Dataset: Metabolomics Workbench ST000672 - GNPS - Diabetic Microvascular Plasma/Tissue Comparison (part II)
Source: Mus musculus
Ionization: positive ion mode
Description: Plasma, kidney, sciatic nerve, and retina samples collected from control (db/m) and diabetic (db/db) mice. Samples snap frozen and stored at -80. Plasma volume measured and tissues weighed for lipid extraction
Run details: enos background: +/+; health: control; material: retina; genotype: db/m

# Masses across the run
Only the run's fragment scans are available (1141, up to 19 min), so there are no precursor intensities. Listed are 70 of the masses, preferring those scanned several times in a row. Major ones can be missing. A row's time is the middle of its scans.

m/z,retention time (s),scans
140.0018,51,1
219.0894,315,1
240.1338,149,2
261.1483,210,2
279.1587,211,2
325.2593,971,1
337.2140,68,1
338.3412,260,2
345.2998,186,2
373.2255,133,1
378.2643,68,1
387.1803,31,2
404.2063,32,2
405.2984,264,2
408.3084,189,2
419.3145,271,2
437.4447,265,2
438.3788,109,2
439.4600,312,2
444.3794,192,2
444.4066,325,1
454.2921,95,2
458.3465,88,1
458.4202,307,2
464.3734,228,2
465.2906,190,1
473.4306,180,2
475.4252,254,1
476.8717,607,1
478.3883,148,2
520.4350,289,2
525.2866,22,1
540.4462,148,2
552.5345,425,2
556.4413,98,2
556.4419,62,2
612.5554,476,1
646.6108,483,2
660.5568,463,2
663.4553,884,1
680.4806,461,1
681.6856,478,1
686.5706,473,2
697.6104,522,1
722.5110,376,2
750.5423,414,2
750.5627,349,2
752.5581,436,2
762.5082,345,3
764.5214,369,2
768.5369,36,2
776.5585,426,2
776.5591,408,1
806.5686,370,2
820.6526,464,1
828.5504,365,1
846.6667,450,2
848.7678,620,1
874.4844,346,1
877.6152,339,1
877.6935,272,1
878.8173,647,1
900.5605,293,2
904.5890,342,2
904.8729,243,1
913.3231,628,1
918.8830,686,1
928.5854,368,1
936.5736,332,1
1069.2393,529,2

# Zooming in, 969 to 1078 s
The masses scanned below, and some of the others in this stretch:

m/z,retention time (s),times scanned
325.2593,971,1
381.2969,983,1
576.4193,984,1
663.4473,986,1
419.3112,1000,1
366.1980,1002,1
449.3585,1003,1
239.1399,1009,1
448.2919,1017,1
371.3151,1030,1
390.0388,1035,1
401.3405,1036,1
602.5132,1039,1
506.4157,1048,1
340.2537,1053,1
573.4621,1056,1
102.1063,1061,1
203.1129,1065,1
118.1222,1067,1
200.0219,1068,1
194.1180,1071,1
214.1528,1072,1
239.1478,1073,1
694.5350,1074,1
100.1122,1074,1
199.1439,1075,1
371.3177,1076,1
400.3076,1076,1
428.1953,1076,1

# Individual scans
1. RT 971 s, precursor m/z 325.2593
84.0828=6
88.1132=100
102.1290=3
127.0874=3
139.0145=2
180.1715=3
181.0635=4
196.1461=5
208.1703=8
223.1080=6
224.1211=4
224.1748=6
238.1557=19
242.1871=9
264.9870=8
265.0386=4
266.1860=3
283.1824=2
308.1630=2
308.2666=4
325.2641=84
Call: By mass alone: 88.1132 C5H14N+. Ranked ion formulas (unconfirmed): C17H33N4O2+ 0.19. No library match.

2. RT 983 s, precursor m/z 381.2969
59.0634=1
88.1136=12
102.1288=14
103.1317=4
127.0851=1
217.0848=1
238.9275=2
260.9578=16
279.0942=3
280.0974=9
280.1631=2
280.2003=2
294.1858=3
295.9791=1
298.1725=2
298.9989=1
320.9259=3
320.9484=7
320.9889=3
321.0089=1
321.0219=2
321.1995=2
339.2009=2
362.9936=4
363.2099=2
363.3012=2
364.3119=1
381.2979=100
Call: By mass alone: 102.1288 C6H16N+. No formula scored well. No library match.

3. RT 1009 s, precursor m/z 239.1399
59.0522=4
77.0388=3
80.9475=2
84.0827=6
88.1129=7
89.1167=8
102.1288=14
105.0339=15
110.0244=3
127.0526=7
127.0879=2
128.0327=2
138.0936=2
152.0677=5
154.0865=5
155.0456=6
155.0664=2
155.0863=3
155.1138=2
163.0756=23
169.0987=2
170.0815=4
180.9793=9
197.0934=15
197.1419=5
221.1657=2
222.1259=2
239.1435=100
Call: Precursor loses C3H6 to 197.0934. By mass alone: 110.0244 C5H4NO2+, 102.1288 C6H16N+, 88.1129 C5H14N+, 77.0388 C6H5+. Ranked ion formulas (unconfirmed): C12H19N2O3+ 0.12. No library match.

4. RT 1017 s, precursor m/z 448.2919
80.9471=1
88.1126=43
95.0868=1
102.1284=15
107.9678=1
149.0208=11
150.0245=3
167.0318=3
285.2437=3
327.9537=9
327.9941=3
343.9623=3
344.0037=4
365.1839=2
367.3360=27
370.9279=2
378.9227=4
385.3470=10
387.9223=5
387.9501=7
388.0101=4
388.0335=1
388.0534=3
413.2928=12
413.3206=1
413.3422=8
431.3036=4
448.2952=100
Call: By mass alone: 102.1284 C6H16N+, 88.1126 C5H14N+. No formula scored well. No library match.

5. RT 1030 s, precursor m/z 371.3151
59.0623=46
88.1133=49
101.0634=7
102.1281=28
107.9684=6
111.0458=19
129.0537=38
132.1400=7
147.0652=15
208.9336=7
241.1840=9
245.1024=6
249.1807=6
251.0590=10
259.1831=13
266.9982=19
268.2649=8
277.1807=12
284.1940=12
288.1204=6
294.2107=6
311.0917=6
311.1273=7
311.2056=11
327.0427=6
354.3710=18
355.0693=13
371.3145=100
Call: Ion formula probably C22H43O4+.

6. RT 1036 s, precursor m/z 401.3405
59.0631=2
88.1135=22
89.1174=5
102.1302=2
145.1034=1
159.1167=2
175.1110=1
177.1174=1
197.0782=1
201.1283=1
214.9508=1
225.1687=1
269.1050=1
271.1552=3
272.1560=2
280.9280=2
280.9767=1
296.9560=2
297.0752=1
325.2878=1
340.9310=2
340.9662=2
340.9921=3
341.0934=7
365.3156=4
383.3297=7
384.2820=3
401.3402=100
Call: Precursor loses H2O to 383.3297. By mass alone: 159.1167 C12H15+. No formula scored well. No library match.

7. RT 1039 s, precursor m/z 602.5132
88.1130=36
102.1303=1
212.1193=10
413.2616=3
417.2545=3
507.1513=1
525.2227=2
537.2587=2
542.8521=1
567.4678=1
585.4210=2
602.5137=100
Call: By mass alone: 88.1130 C5H14N+. Ranked ion formulas (unconfirmed): C38H68NO4+ 0.21. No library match.

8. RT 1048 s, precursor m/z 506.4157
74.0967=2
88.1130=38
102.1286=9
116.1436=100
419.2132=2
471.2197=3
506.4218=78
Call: By mass alone: 116.1436 C7H18N+, 102.1286 C6H16N+, 88.1130 C5H14N+. No formula scored well. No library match.

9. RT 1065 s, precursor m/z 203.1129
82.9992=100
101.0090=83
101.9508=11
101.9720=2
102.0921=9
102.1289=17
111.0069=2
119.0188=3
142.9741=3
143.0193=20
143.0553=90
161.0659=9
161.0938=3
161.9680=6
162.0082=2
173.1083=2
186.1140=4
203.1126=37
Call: By mass alone: 102.0921 C5H12NO+. No formula scored well. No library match.

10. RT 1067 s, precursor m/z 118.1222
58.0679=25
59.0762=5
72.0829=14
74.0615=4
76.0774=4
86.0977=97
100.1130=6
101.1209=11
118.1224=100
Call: Ion formula probably C6H16NO+. This ion alone may not settle the call.

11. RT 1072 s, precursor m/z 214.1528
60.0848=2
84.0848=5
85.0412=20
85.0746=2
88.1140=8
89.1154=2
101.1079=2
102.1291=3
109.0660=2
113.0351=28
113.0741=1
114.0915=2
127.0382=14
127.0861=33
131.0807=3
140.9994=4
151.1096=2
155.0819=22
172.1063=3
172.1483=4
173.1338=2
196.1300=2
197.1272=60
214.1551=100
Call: Precursor loses NH3 to 197.1272. Ranked ion formulas (unconfirmed): C8H21N3NaO2+ 0.13. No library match.

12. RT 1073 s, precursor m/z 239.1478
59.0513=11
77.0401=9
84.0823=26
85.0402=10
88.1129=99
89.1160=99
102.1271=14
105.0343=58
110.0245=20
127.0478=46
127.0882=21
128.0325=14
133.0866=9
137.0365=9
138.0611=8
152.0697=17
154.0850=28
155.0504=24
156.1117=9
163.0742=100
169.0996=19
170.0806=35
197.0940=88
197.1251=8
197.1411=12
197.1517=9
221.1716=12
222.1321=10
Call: By mass alone: 133.0866 C6H13O3+, 102.1271 C6H16N+, 88.1129 C5H14N+, 85.0402 C3H5N2O+. No formula scored well. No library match.

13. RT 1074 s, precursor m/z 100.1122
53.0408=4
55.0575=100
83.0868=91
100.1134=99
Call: Composition C6H14N+; not identified further.

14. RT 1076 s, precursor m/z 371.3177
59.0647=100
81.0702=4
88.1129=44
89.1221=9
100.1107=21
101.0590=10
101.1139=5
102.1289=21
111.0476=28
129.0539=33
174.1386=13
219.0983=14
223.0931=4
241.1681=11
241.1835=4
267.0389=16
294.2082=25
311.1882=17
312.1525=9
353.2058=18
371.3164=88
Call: By mass alone: 102.1289 C6H16N+, 88.1129 C5H14N+. No formula scored well. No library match.

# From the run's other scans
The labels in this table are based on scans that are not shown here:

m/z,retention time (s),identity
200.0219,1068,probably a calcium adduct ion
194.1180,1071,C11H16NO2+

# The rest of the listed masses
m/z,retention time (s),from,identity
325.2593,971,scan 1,unknown
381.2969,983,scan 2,unknown
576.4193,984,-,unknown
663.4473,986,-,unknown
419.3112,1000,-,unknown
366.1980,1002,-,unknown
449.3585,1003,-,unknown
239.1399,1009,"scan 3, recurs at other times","unknown (perhaps background, or a peak's tail)"
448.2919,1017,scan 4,unknown
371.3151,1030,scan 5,tentatively C22H43O4+
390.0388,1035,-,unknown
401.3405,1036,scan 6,unknown
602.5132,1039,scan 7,unknown
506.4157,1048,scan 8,unknown
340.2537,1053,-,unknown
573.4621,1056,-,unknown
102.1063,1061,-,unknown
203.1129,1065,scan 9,unknown
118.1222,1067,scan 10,tentatively C6H16NO+
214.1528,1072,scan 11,unknown
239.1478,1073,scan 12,unknown
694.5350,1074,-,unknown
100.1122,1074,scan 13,probably C6H14N+
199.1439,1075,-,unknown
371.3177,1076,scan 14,unknown
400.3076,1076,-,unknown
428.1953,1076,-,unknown